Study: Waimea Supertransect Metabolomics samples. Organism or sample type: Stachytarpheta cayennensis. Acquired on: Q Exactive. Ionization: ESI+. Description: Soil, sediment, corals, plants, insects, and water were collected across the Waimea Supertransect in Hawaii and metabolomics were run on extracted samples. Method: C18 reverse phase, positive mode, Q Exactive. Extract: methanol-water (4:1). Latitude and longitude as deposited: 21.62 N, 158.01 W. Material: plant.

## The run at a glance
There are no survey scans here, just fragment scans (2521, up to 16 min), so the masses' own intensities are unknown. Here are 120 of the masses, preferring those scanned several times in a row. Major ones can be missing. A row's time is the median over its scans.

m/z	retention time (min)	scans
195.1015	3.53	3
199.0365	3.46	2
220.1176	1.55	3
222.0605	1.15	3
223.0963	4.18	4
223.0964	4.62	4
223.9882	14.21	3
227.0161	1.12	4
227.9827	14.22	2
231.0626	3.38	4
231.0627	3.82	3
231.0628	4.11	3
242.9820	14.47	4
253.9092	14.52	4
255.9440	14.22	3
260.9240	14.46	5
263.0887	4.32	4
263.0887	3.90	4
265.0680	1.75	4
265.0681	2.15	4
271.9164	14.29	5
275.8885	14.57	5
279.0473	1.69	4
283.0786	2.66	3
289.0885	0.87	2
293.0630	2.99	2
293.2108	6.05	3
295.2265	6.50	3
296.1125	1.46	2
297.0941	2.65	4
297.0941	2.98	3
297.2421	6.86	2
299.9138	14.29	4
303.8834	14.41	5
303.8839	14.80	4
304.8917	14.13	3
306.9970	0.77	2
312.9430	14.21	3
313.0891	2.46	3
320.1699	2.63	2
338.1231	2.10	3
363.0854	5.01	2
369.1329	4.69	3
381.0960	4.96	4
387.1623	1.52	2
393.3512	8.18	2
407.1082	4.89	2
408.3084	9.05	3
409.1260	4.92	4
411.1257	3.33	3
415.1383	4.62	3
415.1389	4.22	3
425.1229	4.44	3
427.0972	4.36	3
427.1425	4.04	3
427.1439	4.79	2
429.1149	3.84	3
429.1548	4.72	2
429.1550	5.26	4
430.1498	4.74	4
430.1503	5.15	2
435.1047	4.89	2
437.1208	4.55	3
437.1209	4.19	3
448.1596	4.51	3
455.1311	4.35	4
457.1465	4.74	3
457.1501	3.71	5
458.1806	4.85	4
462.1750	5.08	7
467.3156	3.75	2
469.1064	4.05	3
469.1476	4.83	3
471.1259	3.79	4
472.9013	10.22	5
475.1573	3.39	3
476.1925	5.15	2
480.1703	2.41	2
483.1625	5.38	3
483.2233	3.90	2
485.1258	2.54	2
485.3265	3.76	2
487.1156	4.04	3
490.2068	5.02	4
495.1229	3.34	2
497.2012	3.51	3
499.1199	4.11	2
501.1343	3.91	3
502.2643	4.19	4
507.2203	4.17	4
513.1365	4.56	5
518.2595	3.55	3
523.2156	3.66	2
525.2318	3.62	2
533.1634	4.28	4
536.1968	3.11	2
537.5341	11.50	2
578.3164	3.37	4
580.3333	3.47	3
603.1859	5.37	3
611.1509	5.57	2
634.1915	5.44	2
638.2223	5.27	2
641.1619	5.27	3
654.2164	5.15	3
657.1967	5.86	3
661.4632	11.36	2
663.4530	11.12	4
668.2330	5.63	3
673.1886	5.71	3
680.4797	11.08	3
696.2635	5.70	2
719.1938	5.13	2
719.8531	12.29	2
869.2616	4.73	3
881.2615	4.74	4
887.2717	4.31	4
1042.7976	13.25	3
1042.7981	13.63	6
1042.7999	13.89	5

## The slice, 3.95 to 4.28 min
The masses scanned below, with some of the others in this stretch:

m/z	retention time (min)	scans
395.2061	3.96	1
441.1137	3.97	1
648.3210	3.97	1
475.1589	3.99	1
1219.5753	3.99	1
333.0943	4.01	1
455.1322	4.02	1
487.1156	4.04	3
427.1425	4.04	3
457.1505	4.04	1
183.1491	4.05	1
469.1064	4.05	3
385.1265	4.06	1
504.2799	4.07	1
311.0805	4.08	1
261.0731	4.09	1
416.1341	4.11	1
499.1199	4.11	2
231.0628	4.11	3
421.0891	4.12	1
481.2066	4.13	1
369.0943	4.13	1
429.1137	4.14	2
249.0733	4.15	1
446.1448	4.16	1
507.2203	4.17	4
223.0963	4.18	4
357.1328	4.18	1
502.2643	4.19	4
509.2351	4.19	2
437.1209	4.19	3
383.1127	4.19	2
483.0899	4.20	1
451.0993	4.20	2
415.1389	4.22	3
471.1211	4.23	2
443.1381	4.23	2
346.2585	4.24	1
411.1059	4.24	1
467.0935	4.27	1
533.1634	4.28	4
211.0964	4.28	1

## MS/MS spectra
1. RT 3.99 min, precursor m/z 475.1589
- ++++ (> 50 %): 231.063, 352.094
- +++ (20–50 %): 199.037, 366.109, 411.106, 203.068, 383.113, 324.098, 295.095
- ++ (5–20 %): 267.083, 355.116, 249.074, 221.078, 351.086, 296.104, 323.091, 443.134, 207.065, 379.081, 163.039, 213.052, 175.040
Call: Best ion formula, uncertain: C22H28NaO10+. This ion alone may not settle the call.
Peaks:
163.039 C9H7O3+
175.040 C10H7O3+
199.037 C10H8NaO3+
203.068 C10H12NaO3+
207.065 C11H11O4+
213.052 C11H10NaO3+
221.078 C10H14NaO4+
231.063 C11H12NaO4+
249.074 C11H14NaO5+
295.095 C16H16NaO4+
323.091 C19H15O5+
324.098 C17H17NaO5+•
351.086 C20H15O6+
352.094 C20H16O6+•
355.116 C18H20NaO6+
383.113 C21H19O7+

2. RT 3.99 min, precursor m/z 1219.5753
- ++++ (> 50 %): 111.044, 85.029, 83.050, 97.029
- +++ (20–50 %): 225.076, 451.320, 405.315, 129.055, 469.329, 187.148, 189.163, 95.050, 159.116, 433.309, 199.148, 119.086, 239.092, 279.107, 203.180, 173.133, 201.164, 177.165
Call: [M+H-H2O]+ of C58H92O28; a weak lead is CC1OC(OC2C(OC(=O)C34CCC(C)(C)CC3C3=CCC5C6(C)CC(O)C(OC7OC(CO)C(O)C(OC8OC(CO)C(O)C(O)C8O)C7O)C(C)(C(=O)O)C6CCC5(C)C3(C)CC4)OCC(O)C2O)C(O)C(O)C1OC1OCC(O)C(O)C1O or something close to it. Class: Prenol lipids.
Peaks:
83.050 C5H7O+
85.029 C4H5O2+
95.050 C6H7O+
97.029 C5H5O2+
111.044 C6H7O2+
119.086 C9H11+
129.055 C6H9O3+
159.116 C12H15+
173.133 C13H17+
177.165 C13H21+
187.148 C14H19+
189.163 C14H21+
199.148 C15H19+
201.164 C15H21+
203.180 C15H23+
225.076 C11H13O5+
239.092 C12H15O5+
279.107 C11H19O8+
405.315 C29H41O+
433.309 C30H41O2+
451.320 C30H43O3+

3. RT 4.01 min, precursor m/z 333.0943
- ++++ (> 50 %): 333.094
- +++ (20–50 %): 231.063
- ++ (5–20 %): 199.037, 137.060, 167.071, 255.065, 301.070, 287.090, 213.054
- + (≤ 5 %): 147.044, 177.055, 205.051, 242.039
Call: Ion C15H18NaO7+, likely [M+Na]+ of C15H18O7; structure open.
Peaks:
137.060 C8H9O2+
147.044 C9H7O2+
167.071 C9H11O3+
177.055 C10H9O3+
199.037 C10H8NaO3+
205.051 C11H9O4+
213.054 C13H9O3+
231.063 C11H12NaO4+
255.065 C15H11O4+
287.090 C14H16NaO5+ loss of CH2O2
301.070 C14H14NaO6+ loss of CH4O
333.094 C15H18NaO7+ precursor

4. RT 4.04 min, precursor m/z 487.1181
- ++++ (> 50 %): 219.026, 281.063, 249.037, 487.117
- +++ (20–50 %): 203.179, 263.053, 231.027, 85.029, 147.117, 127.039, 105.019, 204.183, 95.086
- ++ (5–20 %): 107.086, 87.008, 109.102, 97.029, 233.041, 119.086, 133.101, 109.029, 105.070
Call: Small ions: 147.117 C11H15+, 133.101 C10H13+, 127.039 C6H7O3+, 119.086 C9H11+, 109.102 C8H13+, 109.029 C6H5O2+, 107.086 C8H11+, 105.070 C8H9+, 105.019 C3H5O4+, 97.029 C5H5O2+, 95.086 C7H11+, 87.008 C3H3O3+, 85.029 C4H5O2+. Candidate ion formulas, none certain: C26H24NaO6S+, score 0.09.

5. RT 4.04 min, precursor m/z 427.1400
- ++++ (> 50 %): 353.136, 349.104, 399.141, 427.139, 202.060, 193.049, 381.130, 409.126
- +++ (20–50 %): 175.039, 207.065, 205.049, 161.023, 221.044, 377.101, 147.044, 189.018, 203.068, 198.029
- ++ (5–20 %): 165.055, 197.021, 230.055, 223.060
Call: Likely metal adduct ion.

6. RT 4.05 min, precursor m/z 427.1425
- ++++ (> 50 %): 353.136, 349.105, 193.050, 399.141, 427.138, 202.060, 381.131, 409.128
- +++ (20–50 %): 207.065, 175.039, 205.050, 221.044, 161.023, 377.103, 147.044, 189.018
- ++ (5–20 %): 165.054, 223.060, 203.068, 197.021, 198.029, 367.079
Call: Likely metal adduct ion.

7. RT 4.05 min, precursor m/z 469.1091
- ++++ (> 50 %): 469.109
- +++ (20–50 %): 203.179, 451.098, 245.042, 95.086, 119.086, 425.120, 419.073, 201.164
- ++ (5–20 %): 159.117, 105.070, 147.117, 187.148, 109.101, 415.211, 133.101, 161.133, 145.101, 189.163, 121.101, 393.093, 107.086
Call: Ion C22H22NaO10+, likely [M+Na]+ of C22H22O10; structure open. This ion alone may not settle the call.
Peaks:
95.086 C7H11+
105.070 C8H9+
107.086 C8H11+
109.101 C8H13+
119.086 C9H11+
121.101 C9H13+
133.101 C10H13+
145.101 C11H13+
147.117 C11H15+
159.117 C12H15+
161.133 C12H17+
187.148 C14H19+
245.042 C11H10NaO5+
469.109 C22H22NaO10+ precursor

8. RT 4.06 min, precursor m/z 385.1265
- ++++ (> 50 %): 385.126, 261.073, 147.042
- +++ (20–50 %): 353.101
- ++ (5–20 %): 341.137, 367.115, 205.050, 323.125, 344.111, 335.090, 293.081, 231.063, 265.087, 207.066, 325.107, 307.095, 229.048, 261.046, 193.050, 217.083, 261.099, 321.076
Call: Best ion formula, uncertain: C19H22NaO7+.
Peaks:
147.042 C7H8NaO2+
193.050 C10H9O4+
205.050 C11H9O4+
207.066 C11H11O4+
217.083 C11H14NaO3+
229.048 C11H10NaO4+
231.063 C11H12NaO4+
261.073 C12H14NaO5+
265.087 C17H13O3+
293.081 C18H13O4+
307.095 C17H16NaO4+ loss of C2H6O3
325.107 C19H17O5+
341.137 C18H22NaO5+ loss of CO2
353.101 C18H18NaO6+ loss of CH4O
367.115 C19H20NaO6+ loss of H2O
385.126 C19H22NaO7+ precursor

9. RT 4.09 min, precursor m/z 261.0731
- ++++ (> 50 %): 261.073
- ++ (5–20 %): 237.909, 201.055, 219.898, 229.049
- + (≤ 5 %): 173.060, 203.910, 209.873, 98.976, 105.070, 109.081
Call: Composition C12H14NaO5+; not identified further. This scan alone may not settle the call.

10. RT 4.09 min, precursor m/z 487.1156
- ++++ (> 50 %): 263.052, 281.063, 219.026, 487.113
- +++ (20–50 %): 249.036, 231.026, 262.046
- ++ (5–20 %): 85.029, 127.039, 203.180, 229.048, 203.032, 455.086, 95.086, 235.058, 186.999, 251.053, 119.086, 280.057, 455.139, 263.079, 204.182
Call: Small ions: 127.039 C6H7O3+, 119.086 C9H11+, 95.086 C7H11+, 85.029 C4H5O2+.

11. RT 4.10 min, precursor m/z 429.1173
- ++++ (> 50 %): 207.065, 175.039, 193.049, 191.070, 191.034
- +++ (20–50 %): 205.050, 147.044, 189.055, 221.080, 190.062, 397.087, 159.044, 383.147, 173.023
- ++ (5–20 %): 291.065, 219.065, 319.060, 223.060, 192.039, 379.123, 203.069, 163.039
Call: Likely calcium adduct ion: CaC17H24N3O6Na+.

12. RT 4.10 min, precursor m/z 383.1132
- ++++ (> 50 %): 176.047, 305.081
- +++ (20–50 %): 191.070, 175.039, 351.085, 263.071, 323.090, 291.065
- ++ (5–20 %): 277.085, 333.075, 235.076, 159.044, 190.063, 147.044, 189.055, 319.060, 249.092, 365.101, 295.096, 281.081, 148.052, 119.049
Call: Ion C21H19O7+, likely [M+H]+ of C21H18O7; structure open.
Peaks:
119.049 C8H7O+
147.044 C9H7O2+
159.044 C10H7O2+
175.039 C10H7O3+
176.047 C10H8O3+•
189.055 C11H9O3+
190.063 C11H10O3+•
191.070 C11H11O3+
235.076 C16H11O2+
249.092 C17H13O2+
263.071 C17H11O3+
281.081 C17H13O4+
291.065 C18H11O4+ loss of C3H8O3
295.096 C18H15O4+ loss of C3H4O3
305.081 C19H13O4+ loss of C2H6O3
319.060 C19H11O5+

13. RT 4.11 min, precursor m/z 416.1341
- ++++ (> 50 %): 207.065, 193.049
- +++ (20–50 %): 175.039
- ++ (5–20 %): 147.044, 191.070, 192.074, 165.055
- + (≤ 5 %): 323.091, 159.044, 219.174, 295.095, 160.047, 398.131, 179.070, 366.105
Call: Ion C21H22NO8+, likely [M+NH4]+ of C21H18O8; structure open.
Peaks:
147.044 C9H7O2+
165.055 C9H9O3+
175.039 C10H7O3+
191.070 C11H11O3+
193.049 C10H9O4+
207.065 C11H11O4+
323.091 C19H15O5+ loss of C2H7NO3

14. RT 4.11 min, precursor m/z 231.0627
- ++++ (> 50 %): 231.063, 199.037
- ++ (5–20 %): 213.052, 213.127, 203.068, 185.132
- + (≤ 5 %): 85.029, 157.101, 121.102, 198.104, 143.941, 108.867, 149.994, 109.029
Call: Best ion formula, uncertain: C11H12NaO4+.
Peaks:
85.029 C4H5O2+
199.037 C10H8NaO3+ loss of CH4O
203.068 C10H12NaO3+ loss of CO
213.052 C11H10NaO3+ loss of H2O
231.063 C11H12NaO4+ precursor

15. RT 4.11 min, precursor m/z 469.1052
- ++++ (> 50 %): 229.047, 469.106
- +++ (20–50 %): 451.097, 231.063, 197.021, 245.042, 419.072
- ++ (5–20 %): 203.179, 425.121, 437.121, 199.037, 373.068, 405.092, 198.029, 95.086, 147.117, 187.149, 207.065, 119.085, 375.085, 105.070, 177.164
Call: Small ions: 147.117 C11H15+, 119.085 C9H11+, 105.070 C8H9+, 95.086 C7H11+.

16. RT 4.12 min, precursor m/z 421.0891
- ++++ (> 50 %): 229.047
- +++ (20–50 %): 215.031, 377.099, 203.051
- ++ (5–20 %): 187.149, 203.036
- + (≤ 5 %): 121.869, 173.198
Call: Elutes with scan 13, and the two masses fit one molecule, C21H18O8, as [M+NH4]+ there and [M+Na]+ here. The ion is then C21H18NaO8+.
Peaks:
215.031 C10H8NaO4+
229.047 C11H10NaO4+

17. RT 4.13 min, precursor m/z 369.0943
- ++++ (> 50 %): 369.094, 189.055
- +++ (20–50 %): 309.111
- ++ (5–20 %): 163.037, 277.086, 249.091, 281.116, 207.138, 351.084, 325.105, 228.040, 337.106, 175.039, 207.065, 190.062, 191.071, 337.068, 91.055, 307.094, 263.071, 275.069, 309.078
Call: Ion C18H18NaO7+, likely [M+Na]+ of C18H18O7; structure open.
Peaks:
91.055 C7H7+
163.037 C7H8NaO3+
175.039 C10H7O3+
189.055 C11H9O3+
191.071 C11H11O3+
207.065 C11H11O4+
228.040 C11H9NaO4+•
249.091 C17H13O2+
263.071 C17H11O3+
275.069 C16H12NaO3+ loss of C2H6O4
277.086 C18H13O3+
281.116 C16H18NaO3+ loss of C2O4
307.094 C17H16NaO4+ loss of CH2O3
325.105 C17H18NaO5+ loss of CO2
337.068 C17H14NaO6+ loss of CH4O
351.084 C18H16NaO6+ loss of H2O
369.094 C18H18NaO7+ precursor

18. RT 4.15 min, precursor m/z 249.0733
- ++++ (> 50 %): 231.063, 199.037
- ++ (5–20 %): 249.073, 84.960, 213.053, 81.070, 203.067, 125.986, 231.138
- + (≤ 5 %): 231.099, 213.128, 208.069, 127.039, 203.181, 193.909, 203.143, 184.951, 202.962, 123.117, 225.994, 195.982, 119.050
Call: Mass differences fit H2O to 231.063, 2 H2O to 213.053. Small ions: 81.070 C6H9+. Candidate ion formulas, none certain: C11H14NaO5+, score 0.35.

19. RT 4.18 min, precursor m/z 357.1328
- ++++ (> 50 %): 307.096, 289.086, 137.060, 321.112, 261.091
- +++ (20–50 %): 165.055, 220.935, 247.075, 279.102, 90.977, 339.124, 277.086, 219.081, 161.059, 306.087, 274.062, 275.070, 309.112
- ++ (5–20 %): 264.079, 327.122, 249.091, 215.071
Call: Composition C20H21O6+; not identified further.
Peaks:
137.060 C8H9O2+
161.059 C10H9O2+
165.055 C9H9O3+
215.071 C13H11O3+
219.081 C16H11O+
249.091 C17H13O2+
261.091 C18H13O2+
264.079 C17H12O3+•
274.062 C18H10O3+•
275.070 C18H11O3+
277.086 C18H13O3+
279.102 C18H15O3+ loss of C2H6O3
289.086 C19H13O3+
309.112 C19H17O4+ loss of CH4O2
321.112 C20H17O4+ loss of 2 H2O
327.122 C19H19O5+ loss of CH2O
339.124 C20H19O5+ loss of H2O

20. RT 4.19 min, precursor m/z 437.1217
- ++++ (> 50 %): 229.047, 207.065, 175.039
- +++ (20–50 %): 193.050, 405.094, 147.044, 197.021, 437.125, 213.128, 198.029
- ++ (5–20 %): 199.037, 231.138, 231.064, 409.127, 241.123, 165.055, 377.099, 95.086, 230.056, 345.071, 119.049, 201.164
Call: Ion C22H22NaO8+, likely [M+Na]+ of C22H22O8; structure open. This scan alone may not settle the call.
Peaks:
95.086 C7H11+
119.049 C8H7O+
147.044 C9H7O2+
165.055 C9H9O3+
175.039 C10H7O3+
193.050 C10H9O4+
197.021 C10H6NaO3+
198.029 C10H7NaO3+•
199.037 C10H8NaO3+
207.065 C11H11O4+
213.128 C15H17O+
229.047 C11H10NaO4+
231.064 C11H12NaO4+
231.138 C15H19O2+
241.123 C16H17O2+
377.099 C20H18NaO6+ loss of C2H4O2
409.127 C21H22NaO7+ loss of CO
437.125 C22H22NaO8+ precursor

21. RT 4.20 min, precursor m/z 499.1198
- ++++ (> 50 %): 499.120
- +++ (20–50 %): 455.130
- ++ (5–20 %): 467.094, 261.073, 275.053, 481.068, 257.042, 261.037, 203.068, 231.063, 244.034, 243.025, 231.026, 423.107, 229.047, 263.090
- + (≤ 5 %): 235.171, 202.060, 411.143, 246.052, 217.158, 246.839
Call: Best ion formula, uncertain: C23H24NaO11+. This scan alone may not settle the call.
Peaks:
202.060 C10H11NaO3+•
203.068 C10H12NaO3+
217.158 C15H21O+
229.047 C11H10NaO4+
231.026 C10H8NaO5+
231.063 C11H12NaO4+
244.034 C11H9NaO5+•
257.042 C12H10NaO5+
261.037 C11H10NaO6+
261.073 C12H14NaO5+
263.090 C12H16NaO5+
275.053 C12H12NaO6+
411.143 C21H24NaO7+ loss of C2O4
423.107 C21H20NaO8+ loss of C2H4O3
467.094 C22H20NaO10+ loss of CH4O
499.120 C23H24NaO11+ precursor

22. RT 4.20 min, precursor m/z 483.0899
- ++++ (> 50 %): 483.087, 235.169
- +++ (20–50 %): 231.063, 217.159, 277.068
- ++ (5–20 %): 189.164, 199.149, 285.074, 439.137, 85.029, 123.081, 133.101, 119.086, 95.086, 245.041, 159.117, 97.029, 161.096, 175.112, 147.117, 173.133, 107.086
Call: Small ions: 173.133 C13H17+, 161.096 C11H13O+, 159.117 C12H15+, 147.117 C11H15+, 133.101 C10H13+, 123.081 C8H11O+, 119.086 C9H11+, 107.086 C8H11+, 97.029 C5H5O2+, 95.086 C7H11+. Candidate ion formulas, none certain: C18H24ClO13+, score 0.08.

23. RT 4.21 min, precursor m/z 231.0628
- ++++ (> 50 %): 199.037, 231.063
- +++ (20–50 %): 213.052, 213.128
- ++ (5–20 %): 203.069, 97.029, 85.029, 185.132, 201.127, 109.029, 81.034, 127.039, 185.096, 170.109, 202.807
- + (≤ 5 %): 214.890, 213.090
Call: Ion C11H12NaO4+, likely [M+Na]+ of C11H12O4; structure open. This scan alone may not settle the call.
Peaks:
81.034 C5H5O+
85.029 C4H5O2+
97.029 C5H5O2+
109.029 C6H5O2+
127.039 C6H7O3+
199.037 C10H8NaO3+ loss of CH4O
213.052 C11H10NaO3+ loss of H2O
231.063 C11H12NaO4+ precursor

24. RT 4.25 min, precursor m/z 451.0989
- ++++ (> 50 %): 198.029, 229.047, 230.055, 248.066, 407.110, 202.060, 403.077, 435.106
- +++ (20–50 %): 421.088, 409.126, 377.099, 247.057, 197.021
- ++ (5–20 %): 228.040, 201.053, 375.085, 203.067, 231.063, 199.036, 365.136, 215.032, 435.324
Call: Likely metal adduct ion.

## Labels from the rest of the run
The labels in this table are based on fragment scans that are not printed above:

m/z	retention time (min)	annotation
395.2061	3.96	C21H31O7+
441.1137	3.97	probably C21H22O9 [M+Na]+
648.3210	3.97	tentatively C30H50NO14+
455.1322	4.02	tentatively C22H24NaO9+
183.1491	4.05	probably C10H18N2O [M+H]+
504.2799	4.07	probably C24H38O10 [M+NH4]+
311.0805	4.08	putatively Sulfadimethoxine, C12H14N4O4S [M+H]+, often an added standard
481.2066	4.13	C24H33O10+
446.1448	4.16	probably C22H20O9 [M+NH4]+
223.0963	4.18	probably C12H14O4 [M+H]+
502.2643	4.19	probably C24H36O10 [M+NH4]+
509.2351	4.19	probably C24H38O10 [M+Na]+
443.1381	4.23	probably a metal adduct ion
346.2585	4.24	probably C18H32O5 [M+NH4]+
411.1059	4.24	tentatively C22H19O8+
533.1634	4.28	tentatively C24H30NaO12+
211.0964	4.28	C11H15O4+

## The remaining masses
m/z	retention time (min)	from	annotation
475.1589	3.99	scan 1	tentatively C22H28NaO10+
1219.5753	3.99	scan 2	tentatively CC1OC(OC2C(OC(=O)C34CCC(C)(C)CC3C3=CCC5C6(C)CC(O)C(OC7OC(CO)C(O)C(OC8OC(CO)C(O)C(O)C8O)C7O)C(C)(C(=O)O)C6CCC5(C)C3(C)CC4)OCC(O)C2O)C(O)C(O)C1OC1OCC(O)C(O)C1O or an isomer, C58H92O28 [M+H-H2O]+
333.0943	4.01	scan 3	probably C15H18O7 [M+Na]+
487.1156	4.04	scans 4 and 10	not assigned
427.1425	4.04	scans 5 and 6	probably a metal adduct ion
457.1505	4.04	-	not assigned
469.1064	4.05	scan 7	probably C22H22O10 [M+Na]+
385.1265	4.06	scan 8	tentatively C19H22NaO7+
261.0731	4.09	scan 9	probably C12H14NaO5+
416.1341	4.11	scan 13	probably C21H18O8 [M+NH4]+
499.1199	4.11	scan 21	tentatively C23H24NaO11+
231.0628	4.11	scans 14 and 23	probably C11H12O4 [M+Na]+
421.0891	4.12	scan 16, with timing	probably [M+Na]+ of the molecule that gives 416.1341 (C21H18O8)
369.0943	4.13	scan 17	probably C18H18O7 [M+Na]+
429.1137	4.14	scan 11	probably a calcium adduct ion
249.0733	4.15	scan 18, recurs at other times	not assigned (perhaps background, or a peak's tail)
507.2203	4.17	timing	probably [M+Na]+ of the molecule that gives 502.2643 (C24H36O10)
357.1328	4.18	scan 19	C20H21O6+
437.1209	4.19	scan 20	probably C22H22O8 [M+Na]+
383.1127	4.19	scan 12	probably C21H18O7 [M+H]+
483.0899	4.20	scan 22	not assigned
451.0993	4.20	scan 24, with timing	probably [M+Na]+ of the molecule that gives 446.1448 (C22H20O9)
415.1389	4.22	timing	probably [M+H]+ of the molecule that gives 437.1209 (C22H22O8)
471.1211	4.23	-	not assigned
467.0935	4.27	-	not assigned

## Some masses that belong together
- At 4.11 min, 2 masses probably come from one molecule, C21H18O8: 416.1341 [M+NH4]+ and 421.0891 [M+Na]+.
- At 4.16 min, 2 masses probably come from one molecule, C22H20O9: 446.1448 [M+NH4]+ and 451.0993 [M+Na]+.
- At 4.19 min, 2 masses probably come from one molecule, C24H36O10: 502.2643 [M+NH4]+ and 507.2203 [M+Na]+.
- At 4.19 min, 2 masses probably come from one molecule, C22H22O8: 437.1209 [M+Na]+ and 415.1389 [M+H]+.